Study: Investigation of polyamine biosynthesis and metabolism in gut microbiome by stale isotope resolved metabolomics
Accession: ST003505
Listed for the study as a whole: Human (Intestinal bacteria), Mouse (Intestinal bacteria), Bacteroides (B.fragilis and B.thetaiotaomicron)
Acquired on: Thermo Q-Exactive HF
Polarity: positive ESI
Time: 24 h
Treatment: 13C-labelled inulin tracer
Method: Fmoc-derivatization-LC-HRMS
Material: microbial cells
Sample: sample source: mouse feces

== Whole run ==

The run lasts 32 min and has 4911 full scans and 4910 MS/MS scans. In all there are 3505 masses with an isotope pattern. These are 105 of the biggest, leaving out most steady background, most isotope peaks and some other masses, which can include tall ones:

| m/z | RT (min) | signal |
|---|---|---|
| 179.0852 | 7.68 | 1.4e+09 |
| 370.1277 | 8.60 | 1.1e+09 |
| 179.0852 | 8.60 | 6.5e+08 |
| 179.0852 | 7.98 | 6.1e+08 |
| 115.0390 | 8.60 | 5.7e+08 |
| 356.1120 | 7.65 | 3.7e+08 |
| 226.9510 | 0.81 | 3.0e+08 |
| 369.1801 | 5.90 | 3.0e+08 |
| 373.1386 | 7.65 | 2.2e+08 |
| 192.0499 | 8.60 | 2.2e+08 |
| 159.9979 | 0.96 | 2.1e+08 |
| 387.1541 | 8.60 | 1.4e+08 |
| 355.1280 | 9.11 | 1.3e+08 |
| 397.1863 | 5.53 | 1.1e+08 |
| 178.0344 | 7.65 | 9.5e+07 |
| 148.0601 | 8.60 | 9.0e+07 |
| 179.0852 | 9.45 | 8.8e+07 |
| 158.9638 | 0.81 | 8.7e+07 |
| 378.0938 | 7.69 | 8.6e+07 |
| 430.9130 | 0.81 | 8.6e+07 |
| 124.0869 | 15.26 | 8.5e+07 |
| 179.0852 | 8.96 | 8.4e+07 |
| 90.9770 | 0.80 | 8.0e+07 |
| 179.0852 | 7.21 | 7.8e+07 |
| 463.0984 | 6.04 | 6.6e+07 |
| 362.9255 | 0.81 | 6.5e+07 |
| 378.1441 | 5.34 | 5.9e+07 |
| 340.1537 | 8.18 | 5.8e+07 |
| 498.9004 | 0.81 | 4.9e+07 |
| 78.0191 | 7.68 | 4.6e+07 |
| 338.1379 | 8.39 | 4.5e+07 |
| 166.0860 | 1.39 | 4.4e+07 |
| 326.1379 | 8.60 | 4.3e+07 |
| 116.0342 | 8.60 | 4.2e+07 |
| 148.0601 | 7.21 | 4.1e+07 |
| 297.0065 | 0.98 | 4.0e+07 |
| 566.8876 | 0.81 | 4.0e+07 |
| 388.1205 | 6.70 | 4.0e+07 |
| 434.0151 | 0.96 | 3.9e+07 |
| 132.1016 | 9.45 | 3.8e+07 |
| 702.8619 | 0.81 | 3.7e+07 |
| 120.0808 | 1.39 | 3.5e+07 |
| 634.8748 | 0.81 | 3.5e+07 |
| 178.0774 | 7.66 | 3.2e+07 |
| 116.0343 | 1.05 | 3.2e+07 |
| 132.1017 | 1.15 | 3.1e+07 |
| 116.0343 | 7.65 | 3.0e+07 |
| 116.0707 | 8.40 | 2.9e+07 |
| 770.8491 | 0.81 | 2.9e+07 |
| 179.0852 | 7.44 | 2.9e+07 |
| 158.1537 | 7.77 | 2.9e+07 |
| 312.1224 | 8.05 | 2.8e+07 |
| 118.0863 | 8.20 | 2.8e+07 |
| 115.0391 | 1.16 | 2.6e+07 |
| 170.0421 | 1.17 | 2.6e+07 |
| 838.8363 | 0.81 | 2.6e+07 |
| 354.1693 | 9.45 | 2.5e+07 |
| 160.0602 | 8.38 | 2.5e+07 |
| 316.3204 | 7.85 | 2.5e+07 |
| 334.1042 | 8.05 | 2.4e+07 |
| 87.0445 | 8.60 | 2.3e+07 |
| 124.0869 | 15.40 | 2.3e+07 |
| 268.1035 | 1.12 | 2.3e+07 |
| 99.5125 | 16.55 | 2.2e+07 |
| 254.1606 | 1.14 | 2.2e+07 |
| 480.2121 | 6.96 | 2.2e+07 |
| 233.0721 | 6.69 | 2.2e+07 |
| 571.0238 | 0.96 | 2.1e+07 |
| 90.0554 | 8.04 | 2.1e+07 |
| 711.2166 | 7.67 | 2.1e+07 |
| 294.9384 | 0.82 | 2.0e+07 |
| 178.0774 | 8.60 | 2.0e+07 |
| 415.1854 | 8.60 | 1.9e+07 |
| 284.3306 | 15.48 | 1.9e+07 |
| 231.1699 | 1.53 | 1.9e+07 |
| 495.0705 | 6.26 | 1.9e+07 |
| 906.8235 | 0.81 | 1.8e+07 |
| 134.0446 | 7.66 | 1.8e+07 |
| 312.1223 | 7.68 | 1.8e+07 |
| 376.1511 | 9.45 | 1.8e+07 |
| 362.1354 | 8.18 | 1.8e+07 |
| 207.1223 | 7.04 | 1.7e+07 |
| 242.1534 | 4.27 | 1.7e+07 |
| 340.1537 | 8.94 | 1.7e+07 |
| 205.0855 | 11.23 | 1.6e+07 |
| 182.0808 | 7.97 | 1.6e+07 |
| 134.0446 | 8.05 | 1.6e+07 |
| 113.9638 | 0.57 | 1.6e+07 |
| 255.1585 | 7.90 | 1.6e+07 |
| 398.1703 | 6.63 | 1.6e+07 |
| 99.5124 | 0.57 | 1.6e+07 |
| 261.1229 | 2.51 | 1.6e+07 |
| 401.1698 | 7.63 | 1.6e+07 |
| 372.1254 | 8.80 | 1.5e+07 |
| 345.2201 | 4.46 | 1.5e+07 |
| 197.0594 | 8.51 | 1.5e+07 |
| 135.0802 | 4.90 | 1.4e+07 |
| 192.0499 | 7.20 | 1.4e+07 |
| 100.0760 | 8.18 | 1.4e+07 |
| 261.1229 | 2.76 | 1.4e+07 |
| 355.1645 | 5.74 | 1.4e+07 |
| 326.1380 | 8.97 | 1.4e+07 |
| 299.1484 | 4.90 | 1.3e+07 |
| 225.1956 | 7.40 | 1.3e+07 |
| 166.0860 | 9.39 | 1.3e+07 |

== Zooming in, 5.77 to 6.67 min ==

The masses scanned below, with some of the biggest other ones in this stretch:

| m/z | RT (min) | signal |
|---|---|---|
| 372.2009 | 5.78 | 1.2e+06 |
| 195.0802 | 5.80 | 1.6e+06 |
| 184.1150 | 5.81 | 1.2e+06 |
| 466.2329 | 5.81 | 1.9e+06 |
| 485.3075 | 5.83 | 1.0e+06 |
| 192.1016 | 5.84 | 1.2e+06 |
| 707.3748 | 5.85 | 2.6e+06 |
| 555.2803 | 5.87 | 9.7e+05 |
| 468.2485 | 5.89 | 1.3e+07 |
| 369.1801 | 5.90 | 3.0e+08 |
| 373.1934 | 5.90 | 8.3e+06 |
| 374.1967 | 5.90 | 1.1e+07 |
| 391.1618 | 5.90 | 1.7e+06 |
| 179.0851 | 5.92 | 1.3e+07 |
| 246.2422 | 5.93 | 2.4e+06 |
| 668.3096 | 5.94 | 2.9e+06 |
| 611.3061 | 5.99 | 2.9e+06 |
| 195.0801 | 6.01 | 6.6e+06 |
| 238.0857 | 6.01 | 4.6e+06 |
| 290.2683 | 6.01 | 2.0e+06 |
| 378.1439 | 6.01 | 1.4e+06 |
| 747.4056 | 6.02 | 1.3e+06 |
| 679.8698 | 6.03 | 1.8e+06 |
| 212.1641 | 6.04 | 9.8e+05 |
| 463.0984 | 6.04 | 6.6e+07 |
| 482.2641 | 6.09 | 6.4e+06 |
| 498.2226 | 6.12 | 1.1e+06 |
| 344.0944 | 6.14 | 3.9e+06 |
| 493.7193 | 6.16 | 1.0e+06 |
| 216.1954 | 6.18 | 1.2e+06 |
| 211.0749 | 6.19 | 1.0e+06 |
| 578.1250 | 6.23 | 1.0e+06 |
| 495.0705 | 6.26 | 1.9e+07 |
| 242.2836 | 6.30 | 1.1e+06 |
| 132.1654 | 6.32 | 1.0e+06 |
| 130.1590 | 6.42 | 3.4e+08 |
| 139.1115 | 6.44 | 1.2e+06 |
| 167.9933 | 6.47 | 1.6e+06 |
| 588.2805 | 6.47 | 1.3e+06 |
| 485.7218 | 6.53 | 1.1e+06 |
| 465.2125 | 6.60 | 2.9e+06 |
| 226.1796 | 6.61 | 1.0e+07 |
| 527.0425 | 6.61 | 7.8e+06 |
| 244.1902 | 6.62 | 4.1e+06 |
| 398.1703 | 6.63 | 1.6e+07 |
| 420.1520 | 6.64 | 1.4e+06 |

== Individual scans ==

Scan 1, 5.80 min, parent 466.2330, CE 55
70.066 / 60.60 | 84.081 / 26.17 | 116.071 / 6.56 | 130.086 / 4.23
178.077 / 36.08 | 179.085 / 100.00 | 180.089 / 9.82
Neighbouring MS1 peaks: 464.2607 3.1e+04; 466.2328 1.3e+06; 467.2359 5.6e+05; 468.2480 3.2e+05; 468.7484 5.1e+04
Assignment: Assigned ions: 179.085 C14H11+, 130.086 C6H12NO2+, 116.071 C5H10NO2+, 84.081 C5H10N+, 70.066 C4H8N+. The ion is C26H32N3O5+. Class: Fluorenes.

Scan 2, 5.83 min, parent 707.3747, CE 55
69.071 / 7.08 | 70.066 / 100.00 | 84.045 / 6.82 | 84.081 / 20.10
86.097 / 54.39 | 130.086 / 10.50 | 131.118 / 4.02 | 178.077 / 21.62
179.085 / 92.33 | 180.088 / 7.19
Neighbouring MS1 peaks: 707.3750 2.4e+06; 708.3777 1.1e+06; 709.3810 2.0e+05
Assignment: Assigned ions: 179.085 C14H11+, 70.066 C4H8N+. Ion formula probably C37H51N6O8+.

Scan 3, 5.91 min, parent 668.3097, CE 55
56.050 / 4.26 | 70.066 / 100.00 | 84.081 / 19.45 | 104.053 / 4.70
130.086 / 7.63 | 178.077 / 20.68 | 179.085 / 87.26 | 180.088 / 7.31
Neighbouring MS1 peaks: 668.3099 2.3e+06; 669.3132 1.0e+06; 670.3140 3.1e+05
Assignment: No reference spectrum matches. Formula: undetermined. By mass alone: 130.086 C6H12NO2+, 84.081 C5H10N+.

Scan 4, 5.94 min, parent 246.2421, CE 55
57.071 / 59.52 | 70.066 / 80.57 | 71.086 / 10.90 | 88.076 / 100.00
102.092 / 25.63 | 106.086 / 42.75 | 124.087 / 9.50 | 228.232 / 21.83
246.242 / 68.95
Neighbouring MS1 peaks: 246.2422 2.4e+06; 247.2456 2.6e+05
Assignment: The ion is C14H32NO2+.

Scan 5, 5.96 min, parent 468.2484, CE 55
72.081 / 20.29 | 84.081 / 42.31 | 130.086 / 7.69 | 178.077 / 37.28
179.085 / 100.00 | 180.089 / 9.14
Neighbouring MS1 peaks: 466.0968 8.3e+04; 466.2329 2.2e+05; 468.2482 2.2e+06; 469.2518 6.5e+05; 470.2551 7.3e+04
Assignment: Fragment formulas: 179.085 C14H11+, 84.081 C5H10N+. The ion is C26H34N3O5+.

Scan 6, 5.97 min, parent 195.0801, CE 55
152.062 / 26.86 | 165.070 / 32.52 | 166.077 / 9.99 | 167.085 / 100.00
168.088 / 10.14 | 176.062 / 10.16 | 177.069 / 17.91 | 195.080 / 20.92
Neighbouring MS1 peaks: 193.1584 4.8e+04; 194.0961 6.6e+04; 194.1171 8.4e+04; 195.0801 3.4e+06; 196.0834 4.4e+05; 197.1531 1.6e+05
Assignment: Assigned ions: 177.069 C14H9+, 167.085 C13H11+, 165.070 C13H9+. The ion is C14H11O+. May be an in-source fragment.

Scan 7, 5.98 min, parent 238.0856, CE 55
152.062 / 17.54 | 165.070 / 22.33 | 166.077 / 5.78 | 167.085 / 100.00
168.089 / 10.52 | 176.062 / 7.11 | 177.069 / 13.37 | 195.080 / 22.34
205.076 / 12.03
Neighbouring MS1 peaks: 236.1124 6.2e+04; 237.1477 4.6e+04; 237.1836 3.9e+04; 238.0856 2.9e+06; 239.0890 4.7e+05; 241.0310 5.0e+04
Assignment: Peaks explained: 195.080 C14H11O+, 177.069 C14H9+, 167.085 C13H11+, 165.070 C13H9+. The ion is C15H12NO2+.

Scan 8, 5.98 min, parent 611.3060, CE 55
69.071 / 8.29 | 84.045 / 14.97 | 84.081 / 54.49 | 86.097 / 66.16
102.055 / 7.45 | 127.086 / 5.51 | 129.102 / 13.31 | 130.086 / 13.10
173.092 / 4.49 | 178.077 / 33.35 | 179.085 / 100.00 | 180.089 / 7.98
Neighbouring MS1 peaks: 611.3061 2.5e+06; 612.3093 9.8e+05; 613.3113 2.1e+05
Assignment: The ion is C32H43N4O8+. Class: Polypeptides.

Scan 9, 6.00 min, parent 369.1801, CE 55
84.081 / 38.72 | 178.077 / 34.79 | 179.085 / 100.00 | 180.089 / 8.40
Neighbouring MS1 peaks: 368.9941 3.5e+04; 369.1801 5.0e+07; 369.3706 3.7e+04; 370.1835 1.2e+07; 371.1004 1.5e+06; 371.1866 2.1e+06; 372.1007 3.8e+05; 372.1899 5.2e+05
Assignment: Assigned product ions: 179.085 C14H11+, 84.081 C5H10N+. Likely formula C21H24N2O4 ([M+H]+, ion C21H25N2O4+).

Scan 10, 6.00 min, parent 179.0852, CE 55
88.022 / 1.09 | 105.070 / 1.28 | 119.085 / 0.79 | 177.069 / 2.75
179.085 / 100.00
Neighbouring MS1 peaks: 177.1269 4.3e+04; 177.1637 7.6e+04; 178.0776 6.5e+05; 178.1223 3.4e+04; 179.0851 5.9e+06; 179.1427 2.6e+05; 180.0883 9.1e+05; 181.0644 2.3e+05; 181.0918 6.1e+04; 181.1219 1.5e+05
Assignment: The ion is C14H11+. May be an in-source fragment.

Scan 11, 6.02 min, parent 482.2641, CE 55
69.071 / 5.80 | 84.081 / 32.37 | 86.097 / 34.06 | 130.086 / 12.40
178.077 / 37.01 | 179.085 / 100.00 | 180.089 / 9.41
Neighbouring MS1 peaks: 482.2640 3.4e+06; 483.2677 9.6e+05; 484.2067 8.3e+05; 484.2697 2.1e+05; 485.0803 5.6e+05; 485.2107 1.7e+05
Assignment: Fragment formulas: 179.085 C14H11+, 86.097 C5H12N+, 84.081 C5H10N+. Ion formula probably C27H36N3O5+.

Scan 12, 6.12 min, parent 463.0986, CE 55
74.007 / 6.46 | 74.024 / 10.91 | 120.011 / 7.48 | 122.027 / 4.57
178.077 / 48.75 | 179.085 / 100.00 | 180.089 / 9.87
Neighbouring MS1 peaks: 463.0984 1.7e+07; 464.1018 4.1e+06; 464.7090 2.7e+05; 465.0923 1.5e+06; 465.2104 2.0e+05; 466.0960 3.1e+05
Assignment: Assigned ions: 120.011 C3H6NO2S+, 74.024 C2H4NO2+. [M+H]+ of C21H22N2O6S2; best candidate, uncertain: NC(CSSCC(NC(=O)OCC1c2ccccc2-c2ccccc21)C(=O)O)C(=O)O.
Possible structures for C21H22N2O6S2 [M+H]+ (probability):
  NC(CSSCC(NC(=O)OCC1c2ccccc2-c2ccccc21)C(=O)O)C(=O)O, p=0.68
  NC(CSSC(C(=O)OCC1c2ccccc2-c2ccccc21)C(N)C(=O)O)C(=O)O, p=0.15
  something else, p=0.17

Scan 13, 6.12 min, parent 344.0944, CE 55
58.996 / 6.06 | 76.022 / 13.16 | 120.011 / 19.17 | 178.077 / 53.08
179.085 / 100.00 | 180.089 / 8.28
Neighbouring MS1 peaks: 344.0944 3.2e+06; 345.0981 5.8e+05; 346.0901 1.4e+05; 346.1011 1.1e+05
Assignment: Fragment formulas: 179.085 C14H11+, 120.011 C3H6NO2S+. Likely formula C18H17NO4S ([M+H]+, ion C18H18NO4S+).
Possible structures for C18H17NO4S [M+H]+ (probability):
  Fmoc-cysteine, O=C(NC(CS)C(=O)O)OCC1c2ccccc2-c2ccccc21, p=0.40
  NC(CSC(=O)OCC1c2ccccc2-c2ccccc21)C(=O)O, p=0.26
  something else, p=0.34

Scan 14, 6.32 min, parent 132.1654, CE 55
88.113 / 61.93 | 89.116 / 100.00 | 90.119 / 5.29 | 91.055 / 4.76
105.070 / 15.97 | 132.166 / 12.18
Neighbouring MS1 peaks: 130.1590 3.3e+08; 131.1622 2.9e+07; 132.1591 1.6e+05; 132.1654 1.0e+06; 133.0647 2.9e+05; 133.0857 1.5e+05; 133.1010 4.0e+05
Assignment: Ion formula probably C8H20N+. The selected precursor is its M+2 isotope peak.

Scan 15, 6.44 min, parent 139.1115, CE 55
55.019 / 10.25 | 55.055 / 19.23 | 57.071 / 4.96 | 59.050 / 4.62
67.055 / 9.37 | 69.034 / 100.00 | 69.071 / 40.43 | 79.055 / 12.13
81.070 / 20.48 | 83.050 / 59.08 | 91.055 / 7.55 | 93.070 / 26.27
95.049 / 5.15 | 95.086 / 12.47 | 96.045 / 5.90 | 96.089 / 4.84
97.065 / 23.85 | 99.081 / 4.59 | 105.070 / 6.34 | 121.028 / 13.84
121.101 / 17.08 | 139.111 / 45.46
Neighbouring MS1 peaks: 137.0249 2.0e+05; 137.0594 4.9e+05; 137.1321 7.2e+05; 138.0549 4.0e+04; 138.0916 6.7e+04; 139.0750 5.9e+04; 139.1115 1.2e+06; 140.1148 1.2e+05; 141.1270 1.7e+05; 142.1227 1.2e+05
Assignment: Assigned product ions: 83.050 C5H7O+, 69.034 C4H5O+. Likely formula C9H14O ([M+H]+, ion C9H15O+).
Possible structures for C9H14O [M+H]+ (probability):
  3,6-dimethylhept-5-en-1-yn-3-ol, C#CC(C)(O)CC=C(C)C, p=0.05
  Isophorone, CC1=CC(=O)CC(C)(C)C1, p=0.05
  something else, p=0.90

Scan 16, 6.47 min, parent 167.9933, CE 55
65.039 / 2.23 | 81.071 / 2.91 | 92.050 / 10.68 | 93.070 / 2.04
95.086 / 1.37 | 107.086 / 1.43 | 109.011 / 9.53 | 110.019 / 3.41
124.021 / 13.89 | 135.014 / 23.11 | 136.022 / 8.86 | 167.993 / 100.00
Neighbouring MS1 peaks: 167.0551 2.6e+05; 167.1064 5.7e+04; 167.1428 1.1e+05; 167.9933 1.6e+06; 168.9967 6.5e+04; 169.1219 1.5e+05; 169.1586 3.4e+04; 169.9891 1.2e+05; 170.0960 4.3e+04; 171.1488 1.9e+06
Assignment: Fragments: 136.022 C7H6NS+, 124.021 C6H6NS+, 109.011 C6H5S+, 92.050 C6H6N+. [M+H]+ of 2-Mercaptobenzothiazole (C7H5NS2); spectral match. S=c1[nH]c2ccccc2s1

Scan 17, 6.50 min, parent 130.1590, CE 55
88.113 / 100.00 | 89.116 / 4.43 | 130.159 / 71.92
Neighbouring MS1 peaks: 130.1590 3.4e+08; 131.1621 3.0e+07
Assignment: The ion is C8H20N+.

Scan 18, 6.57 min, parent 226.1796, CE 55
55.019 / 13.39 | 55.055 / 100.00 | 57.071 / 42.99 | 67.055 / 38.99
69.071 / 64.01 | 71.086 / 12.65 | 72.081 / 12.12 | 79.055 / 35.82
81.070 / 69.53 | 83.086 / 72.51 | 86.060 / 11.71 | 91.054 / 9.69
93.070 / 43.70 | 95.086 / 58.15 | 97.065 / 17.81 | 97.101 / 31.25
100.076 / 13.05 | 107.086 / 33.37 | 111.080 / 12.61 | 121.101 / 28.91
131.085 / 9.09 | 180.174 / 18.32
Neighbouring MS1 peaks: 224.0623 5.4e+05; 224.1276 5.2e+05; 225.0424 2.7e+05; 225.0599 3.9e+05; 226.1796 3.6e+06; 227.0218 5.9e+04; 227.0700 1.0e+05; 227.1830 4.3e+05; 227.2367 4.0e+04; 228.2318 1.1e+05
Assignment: Fragment formulas: 83.086 C6H11+, 55.055 C4H7+. The ion is C13H24NO2+.

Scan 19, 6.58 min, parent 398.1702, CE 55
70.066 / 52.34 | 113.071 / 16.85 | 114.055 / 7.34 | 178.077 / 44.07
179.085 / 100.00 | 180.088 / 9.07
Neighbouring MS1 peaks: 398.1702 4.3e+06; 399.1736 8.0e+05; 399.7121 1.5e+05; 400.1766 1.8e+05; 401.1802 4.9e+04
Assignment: Assigned product ions: 179.085 C14H11+, 114.055 C5H8NO2+, 113.071 C5H9N2O+, 70.066 C4H8N+. [M+H]+ of C21H23N3O5; best candidate, uncertain: Fmoc-Cit-OH, NC(=O)NCCCC(NC(=O)OCC1c2ccccc2-c2ccccc21)C(=O)O. Class: Fluorenes.
Possible structures for C21H23N3O5 [M+H]+ (probability):
  Fmoc-Cit-OH, NC(=O)NCCCC(NC(=O)OCC1c2ccccc2-c2ccccc21)C(=O)O, p=0.68
  NC(CCCNC(=O)NC(=O)OCC1c2ccccc2-c2ccccc21)C(=O)O, p=0.09
  something else, p=0.23

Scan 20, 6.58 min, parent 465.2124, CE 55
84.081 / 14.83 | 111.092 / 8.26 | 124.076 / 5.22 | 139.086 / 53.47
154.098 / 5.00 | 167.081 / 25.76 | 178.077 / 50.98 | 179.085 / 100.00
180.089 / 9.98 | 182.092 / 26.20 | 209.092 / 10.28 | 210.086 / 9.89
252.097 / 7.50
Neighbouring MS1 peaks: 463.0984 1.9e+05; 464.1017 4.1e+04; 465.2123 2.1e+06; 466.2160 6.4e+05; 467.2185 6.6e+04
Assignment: Assigned ions: 182.092 C8H12N3O2+, 179.085 C14H11+, 167.081 C8H11N2O2+, 139.086 C7H11N2O+. Ion formula probably C25H29N4O5+. Class: Fluorenes.

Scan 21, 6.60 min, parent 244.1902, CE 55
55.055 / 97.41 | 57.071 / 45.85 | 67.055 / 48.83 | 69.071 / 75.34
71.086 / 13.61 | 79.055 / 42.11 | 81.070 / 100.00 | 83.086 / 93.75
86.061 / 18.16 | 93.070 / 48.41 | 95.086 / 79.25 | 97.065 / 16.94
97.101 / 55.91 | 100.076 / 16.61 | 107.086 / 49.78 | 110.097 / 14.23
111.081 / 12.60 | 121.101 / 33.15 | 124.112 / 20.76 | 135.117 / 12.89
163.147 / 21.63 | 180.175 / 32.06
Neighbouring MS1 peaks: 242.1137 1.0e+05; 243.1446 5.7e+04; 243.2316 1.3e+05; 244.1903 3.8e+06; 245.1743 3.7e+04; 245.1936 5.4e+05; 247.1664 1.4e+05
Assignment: Peaks explained: 97.101 C7H13+, 95.086 C7H11+, 83.086 C6H11+, 81.070 C6H9+, 69.071 C5H9+, 55.055 C4H7+. Likely formula C13H25NO3 ([M+H]+, ion C13H26NO3+).

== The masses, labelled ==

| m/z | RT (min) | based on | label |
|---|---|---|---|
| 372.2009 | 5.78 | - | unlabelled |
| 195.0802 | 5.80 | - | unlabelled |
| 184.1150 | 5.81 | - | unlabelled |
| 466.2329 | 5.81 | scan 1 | C26H32N3O5+ |
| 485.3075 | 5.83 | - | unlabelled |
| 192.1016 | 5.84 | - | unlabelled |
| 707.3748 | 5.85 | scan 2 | tentatively C37H51N6O8+ |
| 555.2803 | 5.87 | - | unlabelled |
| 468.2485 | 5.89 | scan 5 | C26H34N3O5+ |
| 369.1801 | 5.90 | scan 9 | probably C21H24N2O4 [M+H]+ |
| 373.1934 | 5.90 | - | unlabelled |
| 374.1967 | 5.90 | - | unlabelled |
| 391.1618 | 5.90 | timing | probably [M+Na]+ of the molecule that gives 369.1801 (C21H24N2O4) |
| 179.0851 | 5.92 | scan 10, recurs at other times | probably C14H11+ (perhaps background, or a peak's tail) |
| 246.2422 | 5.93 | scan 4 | C14H32NO2+ |
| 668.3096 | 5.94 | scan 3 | unlabelled |
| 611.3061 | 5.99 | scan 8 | C32H43N4O8+ |
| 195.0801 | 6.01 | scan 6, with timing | C14H11O+, probably an in-source fragment of the molecule that gives 238.0857 (C15H12NO2+) |
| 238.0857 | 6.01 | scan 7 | C15H12NO2+ |
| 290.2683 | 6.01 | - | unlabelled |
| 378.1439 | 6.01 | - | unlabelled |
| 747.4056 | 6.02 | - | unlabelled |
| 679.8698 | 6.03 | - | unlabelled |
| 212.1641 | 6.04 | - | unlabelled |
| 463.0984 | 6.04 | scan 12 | tentatively NC(CSSCC(NC(=O)OCC1c2ccccc2-c2ccccc21)C(=O)O)C(=O)O, C21H22N2O6S2 [M+H]+ |
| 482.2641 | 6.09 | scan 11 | tentatively C27H36N3O5+ |
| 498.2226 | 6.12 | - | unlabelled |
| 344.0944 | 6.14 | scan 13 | probably C18H17NO4S [M+H]+ |
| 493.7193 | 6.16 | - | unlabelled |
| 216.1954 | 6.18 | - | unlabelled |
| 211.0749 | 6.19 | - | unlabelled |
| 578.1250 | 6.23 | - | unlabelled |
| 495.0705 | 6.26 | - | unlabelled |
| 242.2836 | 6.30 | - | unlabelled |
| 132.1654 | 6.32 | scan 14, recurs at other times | perhaps an isotope peak of C8H20N+ (perhaps background, or a peak's tail) |
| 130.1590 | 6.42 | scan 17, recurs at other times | C8H20N+ (perhaps background, or a peak's tail) |
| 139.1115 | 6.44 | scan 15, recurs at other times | probably C9H14O [M+H]+ (perhaps background, or a peak's tail) |
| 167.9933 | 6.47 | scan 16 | putatively 2-Mercaptobenzothiazole, C7H5NS2 [M+H]+, usually a lab contaminant |
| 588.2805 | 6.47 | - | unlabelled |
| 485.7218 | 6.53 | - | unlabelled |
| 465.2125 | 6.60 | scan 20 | tentatively C25H29N4O5+ |
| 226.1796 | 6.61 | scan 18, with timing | probably [M+H-H2O]+ of the molecule that gives 244.1902 (C13H25NO3) |
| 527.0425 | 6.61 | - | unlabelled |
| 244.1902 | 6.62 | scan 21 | probably C13H25NO3 [M+H]+ |
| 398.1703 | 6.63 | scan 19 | tentatively Fmoc-Cit-OH, C21H23N3O5 [M+H]+ |
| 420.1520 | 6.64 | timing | probably [M+Na]+ of the molecule that gives 398.1703 (tentatively Fmoc-Cit-OH) |

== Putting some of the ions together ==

- At 5.90 min, 2 masses probably come from one molecule, C21H24N2O4: 369.1801 [M+H]+ and 391.1618 [M+Na]+.
- At 6.62 min, 2 masses probably come from one molecule, C13H25NO3: 244.1902 [M+H]+ and 226.1796 [M+H-H2O]+.
- At 6.63 min, 2 masses probably come from one molecule, tentatively Fmoc-Cit-OH (C21H23N3O5): 398.1703 [M+H]+ and 420.1520 [M+Na]+.